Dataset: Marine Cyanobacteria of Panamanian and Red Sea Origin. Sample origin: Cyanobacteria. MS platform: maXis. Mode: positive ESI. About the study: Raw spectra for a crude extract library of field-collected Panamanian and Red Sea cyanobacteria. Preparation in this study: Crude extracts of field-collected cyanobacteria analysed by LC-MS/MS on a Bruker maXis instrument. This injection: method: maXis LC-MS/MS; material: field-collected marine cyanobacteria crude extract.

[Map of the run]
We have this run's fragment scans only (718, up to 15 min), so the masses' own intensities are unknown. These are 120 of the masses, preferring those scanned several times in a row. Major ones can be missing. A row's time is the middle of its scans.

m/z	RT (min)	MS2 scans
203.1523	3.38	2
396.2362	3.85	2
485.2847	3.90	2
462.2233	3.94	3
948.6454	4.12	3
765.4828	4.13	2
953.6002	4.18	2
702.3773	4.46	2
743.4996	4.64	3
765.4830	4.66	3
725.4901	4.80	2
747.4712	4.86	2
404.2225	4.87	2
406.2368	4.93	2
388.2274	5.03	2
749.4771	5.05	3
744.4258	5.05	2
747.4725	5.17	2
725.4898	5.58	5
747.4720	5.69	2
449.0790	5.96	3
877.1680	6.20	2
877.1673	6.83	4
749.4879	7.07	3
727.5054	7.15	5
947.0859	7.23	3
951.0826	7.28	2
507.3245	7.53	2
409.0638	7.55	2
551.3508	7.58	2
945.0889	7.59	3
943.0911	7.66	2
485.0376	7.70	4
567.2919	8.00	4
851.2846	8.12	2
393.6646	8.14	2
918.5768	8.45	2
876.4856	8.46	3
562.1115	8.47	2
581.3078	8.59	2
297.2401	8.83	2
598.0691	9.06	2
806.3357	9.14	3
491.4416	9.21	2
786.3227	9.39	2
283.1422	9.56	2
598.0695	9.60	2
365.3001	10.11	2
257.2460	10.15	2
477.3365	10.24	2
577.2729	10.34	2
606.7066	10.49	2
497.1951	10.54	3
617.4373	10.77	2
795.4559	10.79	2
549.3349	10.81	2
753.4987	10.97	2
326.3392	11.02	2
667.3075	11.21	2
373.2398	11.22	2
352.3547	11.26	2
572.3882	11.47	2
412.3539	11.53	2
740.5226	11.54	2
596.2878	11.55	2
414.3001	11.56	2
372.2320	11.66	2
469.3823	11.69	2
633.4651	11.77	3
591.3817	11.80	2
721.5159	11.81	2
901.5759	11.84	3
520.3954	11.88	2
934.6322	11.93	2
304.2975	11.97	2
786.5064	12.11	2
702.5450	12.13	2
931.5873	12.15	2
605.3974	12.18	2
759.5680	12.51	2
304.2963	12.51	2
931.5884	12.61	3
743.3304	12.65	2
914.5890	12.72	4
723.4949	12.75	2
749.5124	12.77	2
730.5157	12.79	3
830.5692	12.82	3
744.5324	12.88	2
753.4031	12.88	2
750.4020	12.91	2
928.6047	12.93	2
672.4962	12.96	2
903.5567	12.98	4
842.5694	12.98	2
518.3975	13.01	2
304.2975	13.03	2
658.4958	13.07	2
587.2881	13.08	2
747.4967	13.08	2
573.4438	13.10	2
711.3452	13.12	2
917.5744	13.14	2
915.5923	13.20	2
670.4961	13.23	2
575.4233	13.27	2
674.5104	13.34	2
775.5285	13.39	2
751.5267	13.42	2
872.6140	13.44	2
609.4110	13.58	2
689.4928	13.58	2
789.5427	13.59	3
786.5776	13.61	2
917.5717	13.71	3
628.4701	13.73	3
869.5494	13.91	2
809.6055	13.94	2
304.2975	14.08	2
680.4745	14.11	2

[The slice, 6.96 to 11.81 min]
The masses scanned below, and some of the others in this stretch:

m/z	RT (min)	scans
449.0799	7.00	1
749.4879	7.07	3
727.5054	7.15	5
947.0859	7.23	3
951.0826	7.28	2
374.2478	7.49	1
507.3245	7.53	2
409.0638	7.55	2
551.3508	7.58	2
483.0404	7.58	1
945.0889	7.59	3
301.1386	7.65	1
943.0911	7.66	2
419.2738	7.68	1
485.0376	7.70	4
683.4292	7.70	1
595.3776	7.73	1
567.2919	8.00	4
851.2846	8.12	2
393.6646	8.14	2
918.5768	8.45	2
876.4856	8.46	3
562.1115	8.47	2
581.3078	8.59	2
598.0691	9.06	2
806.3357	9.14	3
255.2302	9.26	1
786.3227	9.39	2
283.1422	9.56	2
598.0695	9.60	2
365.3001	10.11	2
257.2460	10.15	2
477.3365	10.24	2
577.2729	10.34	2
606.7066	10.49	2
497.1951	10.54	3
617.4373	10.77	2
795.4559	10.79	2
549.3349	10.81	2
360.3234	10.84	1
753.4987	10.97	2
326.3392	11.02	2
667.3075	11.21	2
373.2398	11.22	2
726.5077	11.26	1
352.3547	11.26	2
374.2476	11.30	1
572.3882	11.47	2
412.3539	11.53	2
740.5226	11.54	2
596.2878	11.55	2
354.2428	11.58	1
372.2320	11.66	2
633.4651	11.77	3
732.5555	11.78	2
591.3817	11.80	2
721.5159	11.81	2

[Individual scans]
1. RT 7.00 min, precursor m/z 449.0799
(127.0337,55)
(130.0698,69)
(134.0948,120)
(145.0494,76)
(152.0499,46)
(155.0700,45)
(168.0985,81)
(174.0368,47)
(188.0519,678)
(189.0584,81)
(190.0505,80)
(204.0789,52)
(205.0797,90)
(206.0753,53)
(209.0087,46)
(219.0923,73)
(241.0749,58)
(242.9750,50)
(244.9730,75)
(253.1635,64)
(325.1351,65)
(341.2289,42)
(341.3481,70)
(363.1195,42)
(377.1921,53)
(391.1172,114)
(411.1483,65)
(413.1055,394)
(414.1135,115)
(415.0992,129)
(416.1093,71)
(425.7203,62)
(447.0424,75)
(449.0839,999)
Tentative composition C20H24Cl2N2NaO2S+.
Peaks:
  127.0337 C5H7N2S+
  130.0698 C6H12NS+
  145.0494 C4H11ClN2Na+
  168.0985 C7H15NNaO2+
  244.9730 C9H7Cl2N2S+
  413.1055 C20H23ClN2NaO2S+
  415.0992 C20H22Cl2N2NaO2+
  449.0839 precursor
Structure candidates for C20H24Cl2N2O2S [M+Na]+, most likely first:
  Dechlorobarbamide, COC(=CC(=O)N(C)C(Cc1ccccc1)c1nccs1)CC(C)C(Cl)Cl, p=0.38
  something else, p=0.62

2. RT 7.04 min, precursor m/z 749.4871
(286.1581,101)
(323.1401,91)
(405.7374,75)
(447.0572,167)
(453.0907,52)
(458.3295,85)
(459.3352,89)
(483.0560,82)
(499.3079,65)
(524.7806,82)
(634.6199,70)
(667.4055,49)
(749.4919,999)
Tentative composition C40H66N6NaO6+. This ion alone may not settle the call.

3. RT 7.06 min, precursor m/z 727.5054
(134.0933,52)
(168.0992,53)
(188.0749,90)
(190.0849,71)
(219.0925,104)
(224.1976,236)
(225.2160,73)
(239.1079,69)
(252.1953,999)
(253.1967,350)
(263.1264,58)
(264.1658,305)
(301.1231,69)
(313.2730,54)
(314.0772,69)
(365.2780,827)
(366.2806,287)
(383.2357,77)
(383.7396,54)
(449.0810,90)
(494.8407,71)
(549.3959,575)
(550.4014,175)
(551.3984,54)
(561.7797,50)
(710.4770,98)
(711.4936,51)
Ion C40H67N6O6+, likely [M+H]+ of C40H66N6O6; structure open. Class: Carboxylic acids and derivatives.
Peaks:
  168.0992 C4H14N3O4+
  219.0925 C15H11N2+
  252.1953 C15H26NO2+
  264.1658 C9H22N5O4+
  314.0772 C15H12N3O5+
  710.4770 C40H64N5O6+
Structure candidates for C40H66N6O6 [M+H]+, most likely first:
  Almiramide C, C=CCCCCC(C)C(=O)N(C)C(C(=O)N(C)C(C(=O)NC(C(=O)N(C)C(C)C(=O)N(C)C(Cc1ccccc1)C(N)=O)C(C)C)C(C)C)C(C)C, p=0.48
  something else, p=0.52

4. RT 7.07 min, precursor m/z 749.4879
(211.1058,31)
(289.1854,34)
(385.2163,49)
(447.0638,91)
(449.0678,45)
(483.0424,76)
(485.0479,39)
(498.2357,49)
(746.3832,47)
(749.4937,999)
The ion is C40H66N6NaO6+. This ion alone may not settle the call.

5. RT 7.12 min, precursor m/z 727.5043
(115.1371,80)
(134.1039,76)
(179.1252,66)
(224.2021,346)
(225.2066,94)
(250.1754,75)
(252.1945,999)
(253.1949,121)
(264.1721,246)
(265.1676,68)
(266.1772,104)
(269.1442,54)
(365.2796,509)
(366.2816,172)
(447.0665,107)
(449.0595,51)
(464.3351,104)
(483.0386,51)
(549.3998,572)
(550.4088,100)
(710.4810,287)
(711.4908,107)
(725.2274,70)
Ion C40H67N6O6+, likely [M+H]+ of C40H66N6O6; structure open. Class: Carboxylic acids and derivatives.
Peaks:
  224.2021 C14H26NO+
  250.1754 C10H24N3O4+
  266.1772 C15H24NO3+
  269.1442 C8H21N4O6+
  710.4810 C40H64N5O6+
Structure candidates for C40H66N6O6 [M+H]+, most likely first:
  Almiramide C, C=CCCCCC(C)C(=O)N(C)C(C(=O)N(C)C(C(=O)NC(C(=O)N(C)C(C)C(=O)N(C)C(Cc1ccccc1)C(N)=O)C(C)C)C(C)C)C(C)C, p=0.48
  something else, p=0.52

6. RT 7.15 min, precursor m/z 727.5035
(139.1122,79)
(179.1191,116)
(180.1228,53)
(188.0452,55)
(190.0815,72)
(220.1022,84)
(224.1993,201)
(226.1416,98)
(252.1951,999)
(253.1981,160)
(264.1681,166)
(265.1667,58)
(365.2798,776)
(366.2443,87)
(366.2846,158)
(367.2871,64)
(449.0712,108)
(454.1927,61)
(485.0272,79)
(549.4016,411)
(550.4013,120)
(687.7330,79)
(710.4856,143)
Ion C40H67N6O6+, likely [M+H]+ of C40H66N6O6; structure open. Class: Carboxylic acids and derivatives.
Peaks:
  139.1122 C9H15O+
  179.1191 C10H15N2O+
  190.0815 C6H12N3O4+
  220.1022 C6H14N5O4+
  224.1993 C14H26NO+
  252.1951 C15H26NO2+
  366.2443 C24H32NO2+
  710.4856 C40H64N5O6+
Structure candidates for C40H66N6O6 [M+H]+, most likely first:
  Almiramide C, C=CCCCCC(C)C(=O)N(C)C(C(=O)N(C)C(C(=O)NC(C(=O)N(C)C(C)C(=O)N(C)C(Cc1ccccc1)C(N)=O)C(C)C)C(C)C)C(C)C, p=0.48
  something else, p=0.52

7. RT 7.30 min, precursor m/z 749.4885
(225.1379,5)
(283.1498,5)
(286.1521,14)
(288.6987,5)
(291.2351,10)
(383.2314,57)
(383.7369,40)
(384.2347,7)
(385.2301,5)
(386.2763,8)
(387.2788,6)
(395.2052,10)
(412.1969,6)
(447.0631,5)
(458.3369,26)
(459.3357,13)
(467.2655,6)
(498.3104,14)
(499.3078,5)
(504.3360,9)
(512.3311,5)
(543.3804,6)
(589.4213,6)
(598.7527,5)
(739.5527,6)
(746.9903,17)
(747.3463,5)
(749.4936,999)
Ion C40H66N6NaO6+, likely [M+Na]+ of C40H66N6O6; structure open. Class: Carboxylic acids and derivatives. This ion alone may not settle the call.
Peaks:
  291.2351 C19H31O2+
  749.4936 precursor

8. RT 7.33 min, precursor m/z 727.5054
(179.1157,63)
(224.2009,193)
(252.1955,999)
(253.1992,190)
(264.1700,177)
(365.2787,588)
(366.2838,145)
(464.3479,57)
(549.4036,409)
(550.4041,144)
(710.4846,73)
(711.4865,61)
Ion C40H67N6O6+, likely [M+H]+ of C40H66N6O6; structure open. Class: Carboxylic acids and derivatives.
Peaks:
  224.2009 C14H26NO+
  252.1955 C15H26NO2+
  264.1700 C14H22N3O2+
  710.4846 C40H64N5O6+
  711.4865 C39H63N6O6+
Structure candidates for C40H66N6O6 [M+H]+, most likely first:
  Almiramide C, C=CCCCCC(C)C(=O)N(C)C(C(=O)N(C)C(C(=O)NC(C(=O)N(C)C(C)C(=O)N(C)C(Cc1ccccc1)C(N)=O)C(C)C)C(C)C)C(C)C, p=0.48
  something else, p=0.52

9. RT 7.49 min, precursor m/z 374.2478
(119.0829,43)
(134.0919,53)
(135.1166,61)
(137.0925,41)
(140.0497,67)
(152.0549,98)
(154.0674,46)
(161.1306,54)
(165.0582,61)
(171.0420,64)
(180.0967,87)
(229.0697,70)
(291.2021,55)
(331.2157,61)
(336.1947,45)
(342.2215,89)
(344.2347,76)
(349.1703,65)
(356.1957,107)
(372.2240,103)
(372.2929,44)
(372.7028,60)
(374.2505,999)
Tentative composition C23H36NOS+.

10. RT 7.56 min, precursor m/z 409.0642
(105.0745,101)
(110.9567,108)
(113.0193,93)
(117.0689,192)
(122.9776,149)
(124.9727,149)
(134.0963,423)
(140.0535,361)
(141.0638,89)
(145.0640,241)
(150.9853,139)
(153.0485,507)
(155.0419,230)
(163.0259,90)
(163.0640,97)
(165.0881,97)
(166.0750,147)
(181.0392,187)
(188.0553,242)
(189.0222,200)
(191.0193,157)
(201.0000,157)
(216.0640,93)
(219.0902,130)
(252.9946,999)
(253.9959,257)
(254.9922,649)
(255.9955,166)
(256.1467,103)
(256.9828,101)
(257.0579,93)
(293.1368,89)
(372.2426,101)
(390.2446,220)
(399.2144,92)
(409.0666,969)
Ion C17H24Cl3N2OS+, likely [M+H]+ of C17H23Cl3N2OS; structure open.
Peaks:
  105.0745 C5H13S+
  117.0689 C9H9+
  140.0535 C7H10NS+
  145.0640 C10H9O+
  155.0419 C4H12ClN2S+
  163.0640 C6H12ClN2O+
  256.1467 C14H23ClNO+
  257.0579 C12H15Cl2N2+
  409.0666 precursor
Structure candidates for C17H23Cl3N2OS [M+H]+, most likely first:
  Herbamide B, CC(=CC=CCC(C)C(Cl)(Cl)Cl)C(=O)NC(c1nccs1)C(C)C, p=0.20
  something else, p=0.80

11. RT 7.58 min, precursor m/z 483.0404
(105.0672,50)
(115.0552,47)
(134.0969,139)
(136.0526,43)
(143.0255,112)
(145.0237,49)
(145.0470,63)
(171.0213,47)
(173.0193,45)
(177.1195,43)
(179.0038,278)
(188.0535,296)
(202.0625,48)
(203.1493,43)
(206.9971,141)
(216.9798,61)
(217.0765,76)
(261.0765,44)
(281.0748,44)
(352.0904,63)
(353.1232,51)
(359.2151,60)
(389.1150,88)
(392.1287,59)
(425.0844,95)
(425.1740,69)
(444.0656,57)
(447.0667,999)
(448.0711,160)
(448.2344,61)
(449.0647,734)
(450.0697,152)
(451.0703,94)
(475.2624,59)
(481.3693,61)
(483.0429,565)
Tentatively Barbamide, COC(=CC(=O)N(C)C(Cc1ccccc1)c1nccs1)CC(C)C(Cl)(Cl)Cl (C20H23Cl3N2O2S, [M+Na]+).
Peaks:
  115.0552 C9H7+
  136.0526 C5H11ClNO+
  173.0193 C8H10ClS+
  425.0844 C20H23Cl2N2O2S+
  447.0667 C20H22Cl2N2NaO2S+
  483.0429 precursor
Structure candidates for C20H23Cl3N2O2S [M+Na]+, most likely first:
  Barbamide, COC(=CC(=O)N(C)C(Cc1ccccc1)c1nccs1)CC(C)C(Cl)(Cl)Cl, p=0.60
  something else, p=0.40

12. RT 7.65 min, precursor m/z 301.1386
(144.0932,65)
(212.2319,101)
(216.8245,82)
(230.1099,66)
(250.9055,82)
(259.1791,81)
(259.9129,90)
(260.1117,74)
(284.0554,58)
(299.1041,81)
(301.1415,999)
Tentative composition C16H22NaO4+. This ion alone may not settle the call.

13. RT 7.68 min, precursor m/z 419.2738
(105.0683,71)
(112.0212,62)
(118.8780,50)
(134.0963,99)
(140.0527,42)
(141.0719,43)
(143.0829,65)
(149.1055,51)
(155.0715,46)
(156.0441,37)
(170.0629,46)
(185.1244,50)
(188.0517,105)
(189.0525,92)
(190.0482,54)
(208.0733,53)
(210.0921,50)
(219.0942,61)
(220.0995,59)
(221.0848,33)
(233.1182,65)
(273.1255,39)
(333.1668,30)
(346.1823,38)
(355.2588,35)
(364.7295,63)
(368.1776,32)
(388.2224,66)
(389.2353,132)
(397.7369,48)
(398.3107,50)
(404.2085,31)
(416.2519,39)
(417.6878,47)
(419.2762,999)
Tentative composition C23H40NaO5+. This ion alone may not settle the call.

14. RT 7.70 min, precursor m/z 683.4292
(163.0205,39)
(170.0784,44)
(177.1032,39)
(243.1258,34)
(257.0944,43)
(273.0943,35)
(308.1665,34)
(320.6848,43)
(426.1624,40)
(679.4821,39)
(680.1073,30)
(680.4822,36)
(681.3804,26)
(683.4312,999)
Tentative composition C35H64NaO11+. This ion alone may not settle the call.

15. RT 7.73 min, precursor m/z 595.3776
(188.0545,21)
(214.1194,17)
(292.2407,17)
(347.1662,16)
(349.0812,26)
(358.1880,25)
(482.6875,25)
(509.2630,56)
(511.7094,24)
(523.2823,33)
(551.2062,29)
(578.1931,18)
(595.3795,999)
Tentative composition C31H56NaO9+. This ion alone may not settle the call.

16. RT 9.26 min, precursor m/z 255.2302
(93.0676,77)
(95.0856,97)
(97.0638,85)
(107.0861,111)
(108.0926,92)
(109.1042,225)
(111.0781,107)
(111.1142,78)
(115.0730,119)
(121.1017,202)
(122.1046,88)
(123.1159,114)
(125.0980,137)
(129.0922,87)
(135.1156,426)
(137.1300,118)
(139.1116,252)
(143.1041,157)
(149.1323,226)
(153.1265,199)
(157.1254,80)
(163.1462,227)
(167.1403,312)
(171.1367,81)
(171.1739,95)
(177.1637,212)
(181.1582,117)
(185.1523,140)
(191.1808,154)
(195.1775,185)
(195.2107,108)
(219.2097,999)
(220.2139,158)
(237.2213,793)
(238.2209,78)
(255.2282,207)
The ion is C16H31O2+.
Peaks:
  95.0856 C7H11+
  97.0638 C6H9O+
  107.0861 C8H11+
  121.1017 C9H13+
  123.1159 C9H15+
  125.0980 C8H13O+
  129.0922 C7H13O2+
  135.1156 C10H15+
  139.1116 C9H15O+
  153.1265 C10H17O+
  171.1367 C10H19O2+
  171.1739 C11H23O+
  177.1637 C13H21+
  181.1582 C12H21O+
  185.1523 C11H21O2+
  191.1808 C14H23+
  195.2107 C14H27+
  219.2097 C16H27+
  237.2213 C16H29O+

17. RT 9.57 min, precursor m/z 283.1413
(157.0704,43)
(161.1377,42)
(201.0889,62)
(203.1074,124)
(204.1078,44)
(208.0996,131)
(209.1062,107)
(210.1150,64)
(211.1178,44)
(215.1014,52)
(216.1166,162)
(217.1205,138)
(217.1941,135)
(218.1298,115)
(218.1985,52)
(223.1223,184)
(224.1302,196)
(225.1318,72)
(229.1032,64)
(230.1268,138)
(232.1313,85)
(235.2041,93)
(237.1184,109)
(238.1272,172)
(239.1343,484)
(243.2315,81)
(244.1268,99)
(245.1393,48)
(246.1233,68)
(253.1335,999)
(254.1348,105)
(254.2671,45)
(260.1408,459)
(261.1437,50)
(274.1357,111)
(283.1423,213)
Tentative composition C17H19N2O2+.
Peaks:
  201.0889 C13H13O2+
  203.1074 C13H15O2+
  209.1062 C14H13N2+
  217.1205 C14H17O2+
  223.1223 C15H15N2+
  253.1335 C16H17N2O+
  283.1423 precursor

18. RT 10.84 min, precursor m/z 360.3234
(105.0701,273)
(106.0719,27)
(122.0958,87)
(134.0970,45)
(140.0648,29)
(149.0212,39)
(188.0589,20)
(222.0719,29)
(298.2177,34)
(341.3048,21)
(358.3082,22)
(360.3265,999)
The ion is C24H42NO+.
Peaks:
  105.0701 C8H9+
  122.0958 C8H12N+
  360.3265 precursor

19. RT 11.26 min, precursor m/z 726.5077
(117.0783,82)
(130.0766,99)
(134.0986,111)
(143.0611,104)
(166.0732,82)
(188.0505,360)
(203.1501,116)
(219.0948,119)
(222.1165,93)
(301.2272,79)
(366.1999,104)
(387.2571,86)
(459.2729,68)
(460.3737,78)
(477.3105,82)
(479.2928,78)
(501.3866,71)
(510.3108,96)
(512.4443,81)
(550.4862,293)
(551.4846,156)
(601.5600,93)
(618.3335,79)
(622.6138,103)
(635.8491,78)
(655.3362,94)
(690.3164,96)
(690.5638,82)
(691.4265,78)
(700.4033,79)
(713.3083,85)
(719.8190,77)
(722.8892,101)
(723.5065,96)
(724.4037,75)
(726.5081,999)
Tentative composition C38H73NNaO10+. This ion alone may not settle the call.

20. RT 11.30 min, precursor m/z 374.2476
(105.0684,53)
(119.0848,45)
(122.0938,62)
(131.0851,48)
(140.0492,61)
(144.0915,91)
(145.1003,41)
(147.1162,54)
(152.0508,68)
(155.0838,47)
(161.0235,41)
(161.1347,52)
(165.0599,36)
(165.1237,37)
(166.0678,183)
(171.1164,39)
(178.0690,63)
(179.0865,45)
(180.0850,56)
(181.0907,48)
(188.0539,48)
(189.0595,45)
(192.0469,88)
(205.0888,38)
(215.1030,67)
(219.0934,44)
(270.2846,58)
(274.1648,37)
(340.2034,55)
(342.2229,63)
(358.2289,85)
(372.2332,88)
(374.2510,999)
Ion C23H36NOS+, likely [M+H]+ of C23H35NOS; structure open.
Peaks:
  105.0684 C8H9+
  119.0848 C9H11+
  131.0851 C10H11+
  140.0492 C10H6N+
  145.1003 C11H13+
  147.1162 C11H15+
  152.0508 C11H6N+
  155.0838 C12H11+
  161.1347 C9H21S+
  166.0678 C9H12NS+
  171.1164 C13H15+
  178.0690 C10H12NS+
  179.0865 C14H11+
  180.0850 C10H14NS+
  192.0469 C10H10NOS+
  274.1648 C17H24NS+
  342.2229 C22H32NS+
  374.2510 precursor
Structure candidates for C23H35NOS [M+H]+, most likely first:
  Curacin A, C=CCC(CCC(C)=CC=CCCC=CC1CSC(C2CC2C)=N1)OC, p=0.47
  something else, p=0.53

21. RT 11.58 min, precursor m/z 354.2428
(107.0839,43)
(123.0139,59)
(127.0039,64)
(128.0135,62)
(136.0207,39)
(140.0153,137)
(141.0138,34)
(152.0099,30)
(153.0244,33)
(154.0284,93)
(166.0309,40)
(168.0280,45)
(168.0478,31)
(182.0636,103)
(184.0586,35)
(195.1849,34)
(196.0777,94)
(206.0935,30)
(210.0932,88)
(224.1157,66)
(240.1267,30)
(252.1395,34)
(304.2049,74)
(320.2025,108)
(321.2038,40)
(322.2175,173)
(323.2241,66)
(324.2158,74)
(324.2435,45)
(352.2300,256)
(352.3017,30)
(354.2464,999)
Ion C20H36NO2S+, likely [M+H]+ of C20H35NO2S; structure open. A better scan would help confirm this.
Peaks:
  107.0839 C8H11+
  136.0207 C7H6NS+
  140.0153 C6H6NOS+
  166.0309 C8H8NOS+
  168.0478 C8H10NOS+
  182.0636 C9H12NOS+
  196.0777 C10H14NOS+
  210.0932 C11H16NOS+
  252.1395 C14H22NOS+
  320.2025 C19H30NOS+
  322.2175 C19H32NOS+
  354.2464 precursor

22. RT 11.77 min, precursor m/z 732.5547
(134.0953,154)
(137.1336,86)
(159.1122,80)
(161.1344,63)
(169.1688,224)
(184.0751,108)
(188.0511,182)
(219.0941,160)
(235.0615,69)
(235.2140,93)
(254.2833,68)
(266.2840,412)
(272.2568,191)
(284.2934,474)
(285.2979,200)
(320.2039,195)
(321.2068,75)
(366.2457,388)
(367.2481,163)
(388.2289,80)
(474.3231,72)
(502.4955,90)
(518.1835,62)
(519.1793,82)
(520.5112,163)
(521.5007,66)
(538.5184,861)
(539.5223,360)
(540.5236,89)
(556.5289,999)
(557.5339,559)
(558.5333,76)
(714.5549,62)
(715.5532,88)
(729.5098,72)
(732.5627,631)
Ion C40H78NO10+, likely [M+H]+ of C40H77NO10; structure open. Class: Sphingolipids.
Peaks:
  137.1336 C10H17+
  161.1344 C12H17+
  184.0751 C12H10NO+
  235.0615 C12H11O5+
  254.2833 C17H36N+
  266.2840 C18H36N+
  272.2568 C16H34NO2+
  284.2934 C18H38NO+
  502.4955 C34H64NO+
  520.5112 C34H66NO2+
  538.5184 C34H68NO3+
  556.5289 C34H70NO4+
  557.5339 C38H69O2+
  714.5549 C40H76NO9+
  732.5627 precursor
Structure candidates for C40H77NO10 [M+H]+, most likely first:
  CCCCCCCCCCCCCCCC(O)C(COC1OC(C(=O)O)C(O)C(O)C1O)NC(=O)C(O)CCCCCCCCCCCCCC (in silico), p=0.22
  something else, p=0.78

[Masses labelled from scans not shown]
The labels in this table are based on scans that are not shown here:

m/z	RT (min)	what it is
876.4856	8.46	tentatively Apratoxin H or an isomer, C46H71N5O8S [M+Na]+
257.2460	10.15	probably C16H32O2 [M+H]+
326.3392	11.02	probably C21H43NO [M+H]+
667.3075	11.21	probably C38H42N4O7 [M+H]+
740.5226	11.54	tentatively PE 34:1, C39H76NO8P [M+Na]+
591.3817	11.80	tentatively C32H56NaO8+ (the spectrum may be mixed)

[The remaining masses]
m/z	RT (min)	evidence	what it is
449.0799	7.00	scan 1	tentatively C20H24Cl2N2NaO2S+
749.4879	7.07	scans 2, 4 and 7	probably C40H66N6O6 [M+Na]+
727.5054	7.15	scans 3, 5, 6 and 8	probably C40H66N6O6 [M+H]+
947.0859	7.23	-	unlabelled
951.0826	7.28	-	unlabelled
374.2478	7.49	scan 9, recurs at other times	tentatively C23H36NOS+ (perhaps background, or a peak's tail)
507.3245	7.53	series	likely an ethoxylated polymer, one of a series with steps of C2H4O
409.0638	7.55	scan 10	probably C17H23Cl3N2OS [M+H]+
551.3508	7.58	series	likely an ethoxylated polymer, one of a series with steps of C2H4O
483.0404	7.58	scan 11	tentatively Barbamide, C20H23Cl3N2O2S [M+Na]+
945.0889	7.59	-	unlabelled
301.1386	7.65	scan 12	tentatively C16H22NaO4+
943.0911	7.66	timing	probably [2M+Na]+ of the molecule that gives 483.0404 (tentatively Barbamide)
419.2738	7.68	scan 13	tentatively C23H40NaO5+, in a PEG-type series, so probably a contaminant
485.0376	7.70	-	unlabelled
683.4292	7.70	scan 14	tentatively C35H64NaO11+
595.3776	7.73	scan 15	tentatively C31H56NaO9+, in a PEG-type series, so probably a contaminant
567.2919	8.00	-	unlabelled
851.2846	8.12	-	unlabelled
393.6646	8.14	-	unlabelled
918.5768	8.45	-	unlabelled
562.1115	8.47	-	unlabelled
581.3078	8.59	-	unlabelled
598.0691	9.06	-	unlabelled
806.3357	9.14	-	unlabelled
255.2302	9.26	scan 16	C16H31O2+
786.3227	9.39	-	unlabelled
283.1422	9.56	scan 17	tentatively C17H19N2O2+
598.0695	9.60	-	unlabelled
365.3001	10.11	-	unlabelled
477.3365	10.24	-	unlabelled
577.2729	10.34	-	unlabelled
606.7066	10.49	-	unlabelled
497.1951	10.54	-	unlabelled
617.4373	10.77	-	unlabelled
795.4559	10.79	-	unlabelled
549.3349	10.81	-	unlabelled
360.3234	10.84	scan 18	C24H42NO+
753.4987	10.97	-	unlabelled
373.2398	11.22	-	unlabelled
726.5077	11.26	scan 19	tentatively C38H73NNaO10+
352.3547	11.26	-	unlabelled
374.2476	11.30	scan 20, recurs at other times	probably C23H35NOS [M+H]+ (perhaps background, or a peak's tail)
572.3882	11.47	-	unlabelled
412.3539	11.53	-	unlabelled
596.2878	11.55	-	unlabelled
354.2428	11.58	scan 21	probably C20H35NO2S [M+H]+
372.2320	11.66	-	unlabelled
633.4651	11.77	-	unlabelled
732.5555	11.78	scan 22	probably C40H77NO10 [M+H]+
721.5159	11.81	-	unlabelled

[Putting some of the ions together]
- At 7.58 min, 2 masses probably come from one molecule, tentatively Barbamide (C20H23Cl3N2O2S): 483.0404 [M+Na]+ and 943.0911 [2M+Na]+.